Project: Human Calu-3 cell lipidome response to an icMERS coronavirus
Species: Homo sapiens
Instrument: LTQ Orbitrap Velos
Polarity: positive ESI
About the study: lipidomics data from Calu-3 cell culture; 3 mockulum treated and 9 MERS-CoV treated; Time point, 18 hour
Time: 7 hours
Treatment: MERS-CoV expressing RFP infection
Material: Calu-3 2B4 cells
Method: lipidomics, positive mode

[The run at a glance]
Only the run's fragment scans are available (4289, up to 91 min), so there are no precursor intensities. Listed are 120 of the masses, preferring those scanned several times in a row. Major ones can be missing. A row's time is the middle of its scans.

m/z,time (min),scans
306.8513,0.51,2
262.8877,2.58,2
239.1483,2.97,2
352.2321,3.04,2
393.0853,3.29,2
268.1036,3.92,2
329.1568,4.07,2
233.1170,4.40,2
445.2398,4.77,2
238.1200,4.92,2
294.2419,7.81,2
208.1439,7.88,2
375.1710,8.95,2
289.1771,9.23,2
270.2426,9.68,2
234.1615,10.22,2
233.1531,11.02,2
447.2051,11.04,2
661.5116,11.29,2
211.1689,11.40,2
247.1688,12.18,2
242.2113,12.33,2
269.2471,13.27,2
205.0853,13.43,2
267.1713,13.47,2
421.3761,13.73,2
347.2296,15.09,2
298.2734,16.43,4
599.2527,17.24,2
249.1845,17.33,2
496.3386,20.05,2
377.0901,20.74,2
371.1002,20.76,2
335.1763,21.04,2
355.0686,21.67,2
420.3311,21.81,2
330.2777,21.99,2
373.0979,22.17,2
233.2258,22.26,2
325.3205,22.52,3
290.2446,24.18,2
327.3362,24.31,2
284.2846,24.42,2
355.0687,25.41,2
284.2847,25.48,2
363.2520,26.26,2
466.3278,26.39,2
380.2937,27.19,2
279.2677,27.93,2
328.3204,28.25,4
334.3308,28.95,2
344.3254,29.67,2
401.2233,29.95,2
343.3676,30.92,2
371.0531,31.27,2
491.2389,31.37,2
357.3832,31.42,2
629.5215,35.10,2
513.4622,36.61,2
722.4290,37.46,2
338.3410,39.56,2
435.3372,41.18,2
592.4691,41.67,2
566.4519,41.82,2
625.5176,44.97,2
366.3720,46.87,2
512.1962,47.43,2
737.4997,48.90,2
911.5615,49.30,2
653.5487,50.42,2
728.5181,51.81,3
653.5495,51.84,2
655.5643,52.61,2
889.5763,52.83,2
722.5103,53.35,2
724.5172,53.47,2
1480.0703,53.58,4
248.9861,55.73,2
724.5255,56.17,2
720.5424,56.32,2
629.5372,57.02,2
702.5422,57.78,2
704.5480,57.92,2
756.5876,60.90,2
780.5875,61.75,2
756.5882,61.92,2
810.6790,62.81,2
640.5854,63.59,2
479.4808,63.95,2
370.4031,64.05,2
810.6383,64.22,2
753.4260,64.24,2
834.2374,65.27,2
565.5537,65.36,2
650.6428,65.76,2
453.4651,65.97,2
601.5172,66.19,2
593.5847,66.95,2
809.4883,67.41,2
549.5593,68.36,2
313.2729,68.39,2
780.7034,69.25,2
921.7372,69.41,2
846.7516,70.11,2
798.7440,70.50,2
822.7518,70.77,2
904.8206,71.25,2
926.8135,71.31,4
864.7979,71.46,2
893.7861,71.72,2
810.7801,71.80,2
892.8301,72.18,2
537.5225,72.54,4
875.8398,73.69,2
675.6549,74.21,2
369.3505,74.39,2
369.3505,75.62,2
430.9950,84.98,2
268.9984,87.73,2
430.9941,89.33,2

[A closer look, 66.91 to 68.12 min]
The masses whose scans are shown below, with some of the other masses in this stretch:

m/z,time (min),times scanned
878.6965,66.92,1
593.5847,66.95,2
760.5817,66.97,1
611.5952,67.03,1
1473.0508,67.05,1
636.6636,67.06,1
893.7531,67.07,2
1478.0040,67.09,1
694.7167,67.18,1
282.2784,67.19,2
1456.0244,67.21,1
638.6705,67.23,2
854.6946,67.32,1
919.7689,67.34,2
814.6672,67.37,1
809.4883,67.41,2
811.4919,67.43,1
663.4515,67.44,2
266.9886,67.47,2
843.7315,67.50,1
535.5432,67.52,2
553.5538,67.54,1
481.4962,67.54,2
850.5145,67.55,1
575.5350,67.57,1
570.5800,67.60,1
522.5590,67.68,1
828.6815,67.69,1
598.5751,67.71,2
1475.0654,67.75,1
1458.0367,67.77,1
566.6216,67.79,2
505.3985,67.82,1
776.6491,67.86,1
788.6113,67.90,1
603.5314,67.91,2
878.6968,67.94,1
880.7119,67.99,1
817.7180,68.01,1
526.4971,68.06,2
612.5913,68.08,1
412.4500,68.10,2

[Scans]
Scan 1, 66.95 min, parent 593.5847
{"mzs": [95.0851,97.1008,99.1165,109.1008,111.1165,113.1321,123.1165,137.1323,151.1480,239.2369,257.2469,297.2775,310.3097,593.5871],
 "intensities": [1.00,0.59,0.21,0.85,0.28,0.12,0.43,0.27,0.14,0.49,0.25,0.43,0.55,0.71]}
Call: Ion formula probably C39H77O3+. This scan alone may not settle the call.
Assigned peaks:
  593.5871 C39H77O3+ precursor
  297.2775 C19H37O2+
  257.2469 C16H33O2+
  239.2369 C16H31O+
  151.1480 C11H19+
  137.1323 C10H17+
  123.1165 C9H15+
  113.1321 C8H17+
  111.1165 C8H15+
  109.1008 C8H13+
  99.1165 C7H15+
  97.1008 C7H13+
  95.0851 C7H11+

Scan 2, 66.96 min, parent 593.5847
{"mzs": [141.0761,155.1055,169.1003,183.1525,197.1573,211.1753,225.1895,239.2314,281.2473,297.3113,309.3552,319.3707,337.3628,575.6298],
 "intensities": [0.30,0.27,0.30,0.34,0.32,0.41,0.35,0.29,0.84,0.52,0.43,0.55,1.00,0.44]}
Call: Ion formula probably C39H77O3+. This scan alone may not settle the call.

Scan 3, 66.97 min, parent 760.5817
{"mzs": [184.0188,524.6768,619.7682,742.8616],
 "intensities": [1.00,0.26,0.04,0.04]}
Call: Ion formula C42H83NO8P+; adduct and structure open. This scan alone may not settle the call. Much of the strong signal is not assigned to this ion.

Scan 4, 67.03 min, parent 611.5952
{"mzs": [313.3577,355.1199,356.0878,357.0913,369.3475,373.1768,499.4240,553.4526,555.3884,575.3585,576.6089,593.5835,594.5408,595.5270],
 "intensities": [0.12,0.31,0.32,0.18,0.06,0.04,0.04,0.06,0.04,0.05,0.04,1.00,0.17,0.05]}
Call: Ion formula probably C39H79O4+.

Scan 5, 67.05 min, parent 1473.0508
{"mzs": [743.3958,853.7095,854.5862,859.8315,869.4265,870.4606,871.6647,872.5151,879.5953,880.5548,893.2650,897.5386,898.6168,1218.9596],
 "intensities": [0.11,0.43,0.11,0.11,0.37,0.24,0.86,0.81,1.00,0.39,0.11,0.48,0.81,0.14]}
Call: Ion formula probably C81H152NO17P2+. Much of the strong signal is not assigned to this ion.

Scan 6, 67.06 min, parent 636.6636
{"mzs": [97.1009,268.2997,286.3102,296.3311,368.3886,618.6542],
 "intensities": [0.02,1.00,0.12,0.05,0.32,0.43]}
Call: Tentatively N-[(2S,3R)-3-hydroxyoctadecan-2-yl]tetracosanamide, CCCCCCCCCCCCCCCCCCCCCCCC(=O)NC(C)C(O)CCCCCCCCCCCCCCC or a related isomer (C42H85NO2, [M+H]+).
Assigned peaks:
  618.6542 C42H84NO+
  368.3886 C24H50NO+
  296.3311 C20H42N+
  286.3102 C18H40NO+
  268.2997 C18H38N+

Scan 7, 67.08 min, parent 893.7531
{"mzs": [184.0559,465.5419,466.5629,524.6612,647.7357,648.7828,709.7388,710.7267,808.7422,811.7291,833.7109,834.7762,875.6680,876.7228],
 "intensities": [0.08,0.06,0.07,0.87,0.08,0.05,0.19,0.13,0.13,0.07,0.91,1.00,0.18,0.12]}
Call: Ion formula probably C53H101N2O8+. This ion alone may not settle the call.

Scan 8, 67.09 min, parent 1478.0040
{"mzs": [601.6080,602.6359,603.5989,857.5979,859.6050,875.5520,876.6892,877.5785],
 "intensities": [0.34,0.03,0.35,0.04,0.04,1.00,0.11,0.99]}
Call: Ion formula probably C81H148NaO17P2+. This scan alone may not settle the call. Much of the strong signal is not assigned to this ion.

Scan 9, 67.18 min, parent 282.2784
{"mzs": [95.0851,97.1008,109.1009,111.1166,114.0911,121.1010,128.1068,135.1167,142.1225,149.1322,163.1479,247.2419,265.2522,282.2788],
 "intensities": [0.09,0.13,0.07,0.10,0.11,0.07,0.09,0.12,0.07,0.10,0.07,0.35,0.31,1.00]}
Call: Tentatively the lipid FA 18:1 amide (C18H35NO, [M+H]+).
Assigned peaks:
  282.2788 C18H36NO+ precursor
  265.2522 C18H33O+
  247.2419 C18H31+
  149.1322 C11H17+
  142.1225 C8H16NO+
  135.1167 C10H15+
  128.1068 C7H14NO+
  121.1010 C9H13+
  114.0911 C6H12NO+
  111.1166 C8H15+
  109.1009 C8H13+
  97.1008 C7H13+
  95.0851 C7H11+

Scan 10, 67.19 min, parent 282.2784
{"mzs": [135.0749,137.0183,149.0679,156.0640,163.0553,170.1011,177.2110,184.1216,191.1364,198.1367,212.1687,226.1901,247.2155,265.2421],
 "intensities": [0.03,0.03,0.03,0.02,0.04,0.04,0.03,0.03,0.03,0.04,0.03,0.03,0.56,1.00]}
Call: Ion formula probably C18H36NO+.

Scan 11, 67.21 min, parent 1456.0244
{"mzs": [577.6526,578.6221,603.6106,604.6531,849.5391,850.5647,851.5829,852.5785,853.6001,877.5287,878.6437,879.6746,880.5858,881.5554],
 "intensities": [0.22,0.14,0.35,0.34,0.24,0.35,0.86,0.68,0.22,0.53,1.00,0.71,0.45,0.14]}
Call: Ion formula probably C81H149O17P2+. This ion alone may not settle the call. Much of the strong signal is not assigned to this ion.

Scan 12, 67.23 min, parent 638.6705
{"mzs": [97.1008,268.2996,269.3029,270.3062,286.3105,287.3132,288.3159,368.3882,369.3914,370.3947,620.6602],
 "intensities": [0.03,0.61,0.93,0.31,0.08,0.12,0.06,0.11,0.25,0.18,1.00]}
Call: Ion formula probably C42H86NO2+. What was isolated is the M+2 isotope of that ion.

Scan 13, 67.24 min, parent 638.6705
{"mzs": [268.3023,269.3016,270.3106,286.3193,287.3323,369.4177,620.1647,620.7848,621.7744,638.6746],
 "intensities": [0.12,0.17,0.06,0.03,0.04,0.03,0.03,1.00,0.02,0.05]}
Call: Likely inorganic or metal-containing ion. This scan alone may not settle the call.

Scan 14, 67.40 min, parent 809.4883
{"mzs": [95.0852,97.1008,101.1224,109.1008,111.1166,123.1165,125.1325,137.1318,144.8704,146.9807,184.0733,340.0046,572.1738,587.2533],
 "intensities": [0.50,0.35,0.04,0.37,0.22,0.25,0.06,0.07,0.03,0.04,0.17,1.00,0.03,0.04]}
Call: Small ions: 137.1318 C10H17+, 125.1325 C9H17+, 123.1165 C9H15+, 111.1166 C8H15+, 109.1008 C8H13+, 97.1008 C7H13+, 95.0852 C7H11+. No formula scored well. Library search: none.

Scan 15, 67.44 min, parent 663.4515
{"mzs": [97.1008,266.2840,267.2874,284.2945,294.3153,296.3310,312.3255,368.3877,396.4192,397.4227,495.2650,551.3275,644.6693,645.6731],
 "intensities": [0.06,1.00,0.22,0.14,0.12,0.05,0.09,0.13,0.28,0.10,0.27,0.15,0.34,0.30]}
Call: Ion formula C42H64O4P+; adduct and structure open. This scan alone may not settle the call.

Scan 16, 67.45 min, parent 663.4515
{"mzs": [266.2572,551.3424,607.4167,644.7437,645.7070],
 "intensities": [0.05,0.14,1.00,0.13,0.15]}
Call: Ion formula C42H64O4P+; adduct and structure open. This scan alone may not settle the call. Much of the strong signal is not assigned to this ion.

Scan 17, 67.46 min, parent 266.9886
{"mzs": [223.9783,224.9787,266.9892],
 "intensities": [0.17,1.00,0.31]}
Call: Likely inorganic or metal-containing ion.

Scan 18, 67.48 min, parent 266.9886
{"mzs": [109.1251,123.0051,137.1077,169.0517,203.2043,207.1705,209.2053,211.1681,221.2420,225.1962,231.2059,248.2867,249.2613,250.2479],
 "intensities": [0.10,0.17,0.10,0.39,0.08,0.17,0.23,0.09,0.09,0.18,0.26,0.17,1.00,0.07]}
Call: Likely inorganic or metal-containing ion. This scan alone may not settle the call.

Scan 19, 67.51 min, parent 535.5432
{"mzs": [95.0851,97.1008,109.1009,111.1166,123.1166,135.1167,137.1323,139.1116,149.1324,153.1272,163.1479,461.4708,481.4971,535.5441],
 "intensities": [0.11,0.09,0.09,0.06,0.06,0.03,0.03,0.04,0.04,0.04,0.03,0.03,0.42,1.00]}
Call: Likely inorganic or metal-containing ion. This scan alone may not settle the call.

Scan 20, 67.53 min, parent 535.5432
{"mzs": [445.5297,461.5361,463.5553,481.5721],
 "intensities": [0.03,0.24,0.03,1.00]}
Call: Likely inorganic or metal-containing ion. This scan alone may not settle the call.

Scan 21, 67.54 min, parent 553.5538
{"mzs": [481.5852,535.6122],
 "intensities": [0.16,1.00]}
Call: Likely inorganic or metal-containing ion. This scan alone may not settle the call.

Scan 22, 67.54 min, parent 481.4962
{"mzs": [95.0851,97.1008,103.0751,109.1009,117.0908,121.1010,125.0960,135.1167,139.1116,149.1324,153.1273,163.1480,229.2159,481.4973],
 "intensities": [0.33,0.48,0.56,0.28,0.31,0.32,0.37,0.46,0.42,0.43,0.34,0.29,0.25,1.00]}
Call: Tentatively Methyl hentriacontanoate, CCCCCCCCCCCCCCCCCCCCCCCCCCCCCCC(=O)OC or a related isomer (C32H64O2, [M+H]+).
Assigned peaks:
  481.4973 C32H65O2+ precursor
  229.2159 C14H29O2+
  163.1480 C12H19+
  153.1273 C10H17O+
  149.1324 C11H17+
  139.1116 C9H15O+
  135.1167 C10H15+
  125.0960 C8H13O+
  121.1010 C9H13+
  117.0908 C6H13O2+
  109.1009 C8H13+
  103.0751 C5H11O2+
  97.1008 C7H13+
  95.0851 C7H11+
Candidates for C32H64O2 [M+H]+, with the chance of each:
  Methyl hentriacontanoate, CCCCCCCCCCCCCCCCCCCCCCCCCCCCCCC(=O)OC, p=21%
  ethyl triacontanoate, CCCCCCCCCCCCCCCCCCCCCCCCCCCCCC(=O)OCC, p=5%
  hexyl hexacosanoate, CCCCCCCCCCCCCCCCCCCCCCCCCC(=O)OCCCCCC, p=4%
  other, p=70%

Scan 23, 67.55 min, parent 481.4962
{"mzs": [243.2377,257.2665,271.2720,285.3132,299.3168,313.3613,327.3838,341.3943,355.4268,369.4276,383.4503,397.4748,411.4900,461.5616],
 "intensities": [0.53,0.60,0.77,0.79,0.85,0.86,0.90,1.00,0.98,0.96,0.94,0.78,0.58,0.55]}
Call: Ion formula probably C32H65O2+. This scan alone may not settle the call. Much of the strong signal is not assigned to this ion.

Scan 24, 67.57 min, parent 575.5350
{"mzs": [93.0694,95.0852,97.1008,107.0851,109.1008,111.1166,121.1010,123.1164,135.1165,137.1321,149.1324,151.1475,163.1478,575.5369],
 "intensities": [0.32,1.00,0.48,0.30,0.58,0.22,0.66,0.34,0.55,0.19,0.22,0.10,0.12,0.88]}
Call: Small ions: 163.1478 C12H19+, 151.1475 C11H19+, 149.1324 C11H17+, 137.1321 C10H17+, 135.1165 C10H15+, 123.1164 C9H15+, 121.1010 C9H13+, 111.1166 C8H15+, 109.1008 C8H13+, 107.0851 C8H11+, 97.1008 C7H13+, 95.0852 C7H11+, 93.0694 C7H9+. Formula candidates: C33H71N2O5+, score 0.48. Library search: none.

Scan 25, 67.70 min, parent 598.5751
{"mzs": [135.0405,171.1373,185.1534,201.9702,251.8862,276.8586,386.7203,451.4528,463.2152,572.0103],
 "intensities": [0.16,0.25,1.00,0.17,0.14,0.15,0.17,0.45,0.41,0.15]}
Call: Ion formula probably C37H76NO4+. This scan alone may not settle the call.

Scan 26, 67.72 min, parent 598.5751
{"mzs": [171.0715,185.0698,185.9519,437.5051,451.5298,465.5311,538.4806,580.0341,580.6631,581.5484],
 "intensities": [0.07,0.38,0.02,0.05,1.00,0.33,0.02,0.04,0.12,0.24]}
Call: Ion formula probably C37H76NO4+.

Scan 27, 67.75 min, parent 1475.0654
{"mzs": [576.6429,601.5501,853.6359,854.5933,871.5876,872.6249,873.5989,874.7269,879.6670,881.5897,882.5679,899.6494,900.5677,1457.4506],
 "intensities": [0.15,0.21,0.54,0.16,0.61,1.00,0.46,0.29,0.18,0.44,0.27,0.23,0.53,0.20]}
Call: Ion formula probably C81H154NO17P2+. This scan alone may not settle the call. Much of the strong signal is not assigned to this ion.

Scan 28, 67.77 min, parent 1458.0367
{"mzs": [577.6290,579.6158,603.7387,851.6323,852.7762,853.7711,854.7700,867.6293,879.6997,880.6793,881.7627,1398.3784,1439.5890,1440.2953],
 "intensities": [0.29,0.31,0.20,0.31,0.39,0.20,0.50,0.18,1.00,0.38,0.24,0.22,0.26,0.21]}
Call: Ion formula probably C81H151O17P2+. This ion alone may not settle the call. Much of the strong signal is not assigned to this ion.

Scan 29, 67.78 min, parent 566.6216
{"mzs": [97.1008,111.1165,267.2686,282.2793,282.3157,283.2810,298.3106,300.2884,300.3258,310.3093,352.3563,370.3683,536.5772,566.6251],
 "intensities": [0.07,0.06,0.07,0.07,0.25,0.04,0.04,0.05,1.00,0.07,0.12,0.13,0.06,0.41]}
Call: Ion formula probably C38H80NO+. This scan alone may not settle the call.
Assigned peaks:
  566.6251 C38H80NO+ precursor
  536.5772 C36H74NO+
  300.3258 C19H42NO+
  298.3106 C19H40NO+
  282.3157 C19H40N+
  267.2686 C18H35O+
  111.1165 C8H15+
  97.1008 C7H13+

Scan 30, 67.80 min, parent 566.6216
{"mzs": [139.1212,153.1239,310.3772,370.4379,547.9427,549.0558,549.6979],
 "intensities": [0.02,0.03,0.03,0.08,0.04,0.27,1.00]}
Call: Ion formula probably C38H80NO+. This scan alone may not settle the call. Much of the strong signal is not assigned to this ion.

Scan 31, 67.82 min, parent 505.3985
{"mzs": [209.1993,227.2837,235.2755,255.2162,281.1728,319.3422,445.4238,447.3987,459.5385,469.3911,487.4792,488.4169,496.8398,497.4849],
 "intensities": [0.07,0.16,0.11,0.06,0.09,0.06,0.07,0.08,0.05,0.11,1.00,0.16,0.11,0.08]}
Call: Ion formula probably C30H53N2O4+. This scan alone may not settle the call.

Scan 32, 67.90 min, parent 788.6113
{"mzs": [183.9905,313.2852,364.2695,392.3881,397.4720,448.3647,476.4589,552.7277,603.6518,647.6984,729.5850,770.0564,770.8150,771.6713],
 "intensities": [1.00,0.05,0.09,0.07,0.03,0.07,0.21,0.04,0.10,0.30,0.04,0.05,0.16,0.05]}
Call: Ion formula probably C44H87NO8P+. This scan alone may not settle the call.

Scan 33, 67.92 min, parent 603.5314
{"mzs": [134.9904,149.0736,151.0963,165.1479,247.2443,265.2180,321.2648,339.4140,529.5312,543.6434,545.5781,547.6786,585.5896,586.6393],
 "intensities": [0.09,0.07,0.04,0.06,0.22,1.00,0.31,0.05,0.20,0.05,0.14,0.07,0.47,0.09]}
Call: Ion formula probably C39H71O4+. This scan alone may not settle the call.

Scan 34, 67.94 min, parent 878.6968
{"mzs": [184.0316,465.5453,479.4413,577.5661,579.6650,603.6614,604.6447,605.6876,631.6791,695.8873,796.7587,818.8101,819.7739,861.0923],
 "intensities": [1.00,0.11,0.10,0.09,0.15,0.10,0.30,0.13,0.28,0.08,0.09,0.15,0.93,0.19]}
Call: Ion formula probably C52H97NO7P+.

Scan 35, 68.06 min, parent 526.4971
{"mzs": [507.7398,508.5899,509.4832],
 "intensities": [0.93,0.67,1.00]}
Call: Likely inorganic or metal-containing ion. This scan alone may not settle the call.

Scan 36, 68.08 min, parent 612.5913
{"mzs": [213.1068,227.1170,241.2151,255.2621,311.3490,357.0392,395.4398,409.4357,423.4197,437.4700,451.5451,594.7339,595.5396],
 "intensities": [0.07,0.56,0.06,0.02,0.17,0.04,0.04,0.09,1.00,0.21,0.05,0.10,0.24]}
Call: Ion formula C38H78NO4+; adduct and structure open.
Assigned peaks:
  437.4700 C30H61O+
  423.4197 C28H55O2+
  241.2151 C15H29O2+
Candidates for C38H74O4 [M+NH4]+, with the chance of each:
  Glycol distearate, CCCCCCCCCCCCCCCCCC(=O)OCCOC(=O)CCCCCCCCCCCCCCCCC, p=22%
  other, p=78%

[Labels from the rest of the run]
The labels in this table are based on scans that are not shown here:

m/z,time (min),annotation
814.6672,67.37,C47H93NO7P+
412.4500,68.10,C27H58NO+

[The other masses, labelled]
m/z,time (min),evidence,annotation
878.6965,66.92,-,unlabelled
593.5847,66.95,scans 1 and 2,tentatively C39H77O3+
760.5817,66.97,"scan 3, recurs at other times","probably C42H83NO8P+ (the spectrum may be mixed) (perhaps background, or a peak's tail)"
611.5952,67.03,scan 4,tentatively C39H79O4+
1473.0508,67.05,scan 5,tentatively C81H152NO17P2+ (the spectrum may be mixed)
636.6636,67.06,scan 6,"tentatively N-[(2S,3R)-3-hydroxyoctadecan-2-yl]tetracosanamide or an isomer, C42H85NO2 [M+H]+"
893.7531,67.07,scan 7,tentatively C53H101N2O8+
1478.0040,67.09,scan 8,tentatively C81H148NaO17P2+ (the spectrum may be mixed)
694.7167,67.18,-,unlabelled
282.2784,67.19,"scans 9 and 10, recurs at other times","tentatively FA 18:1 amide, C18H35NO [M+H]+, usually a lab contaminant (perhaps background, or a peak's tail)"
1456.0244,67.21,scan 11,tentatively C81H149O17P2+ (the spectrum may be mixed)
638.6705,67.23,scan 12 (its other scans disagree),perhaps an isotope peak of C42H86NO2+
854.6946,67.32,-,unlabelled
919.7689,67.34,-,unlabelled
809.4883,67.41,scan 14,unlabelled
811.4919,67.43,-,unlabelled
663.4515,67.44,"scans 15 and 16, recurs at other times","probably C42H64O4P+ (perhaps background, or a peak's tail)"
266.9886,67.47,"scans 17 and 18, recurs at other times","probably an inorganic or metal-containing ion (perhaps background, or a peak's tail)"
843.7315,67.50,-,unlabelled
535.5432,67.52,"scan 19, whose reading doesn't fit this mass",unlabelled
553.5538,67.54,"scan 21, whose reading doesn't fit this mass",unlabelled
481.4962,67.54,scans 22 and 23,"tentatively Methyl hentriacontanoate or an isomer, C32H64O2 [M+H]+"
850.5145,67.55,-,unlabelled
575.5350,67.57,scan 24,unlabelled
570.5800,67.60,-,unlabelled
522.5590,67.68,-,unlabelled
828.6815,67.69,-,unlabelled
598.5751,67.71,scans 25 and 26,tentatively C37H76NO4+
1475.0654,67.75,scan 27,tentatively C81H154NO17P2+ (the spectrum may be mixed)
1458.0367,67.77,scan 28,tentatively C81H151O17P2+ (the spectrum may be mixed)
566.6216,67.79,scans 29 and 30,tentatively C38H80NO+
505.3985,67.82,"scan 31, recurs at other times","tentatively C30H53N2O4+ (perhaps background, or a peak's tail)"
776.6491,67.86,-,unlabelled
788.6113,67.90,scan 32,tentatively C44H87NO8P+
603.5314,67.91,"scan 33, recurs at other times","tentatively C39H71O4+ (perhaps background, or a peak's tail)"
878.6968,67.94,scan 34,tentatively C52H97NO7P+
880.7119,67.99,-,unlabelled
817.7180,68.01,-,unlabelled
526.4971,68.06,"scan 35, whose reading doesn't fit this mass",unlabelled
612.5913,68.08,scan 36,C38H78NO4+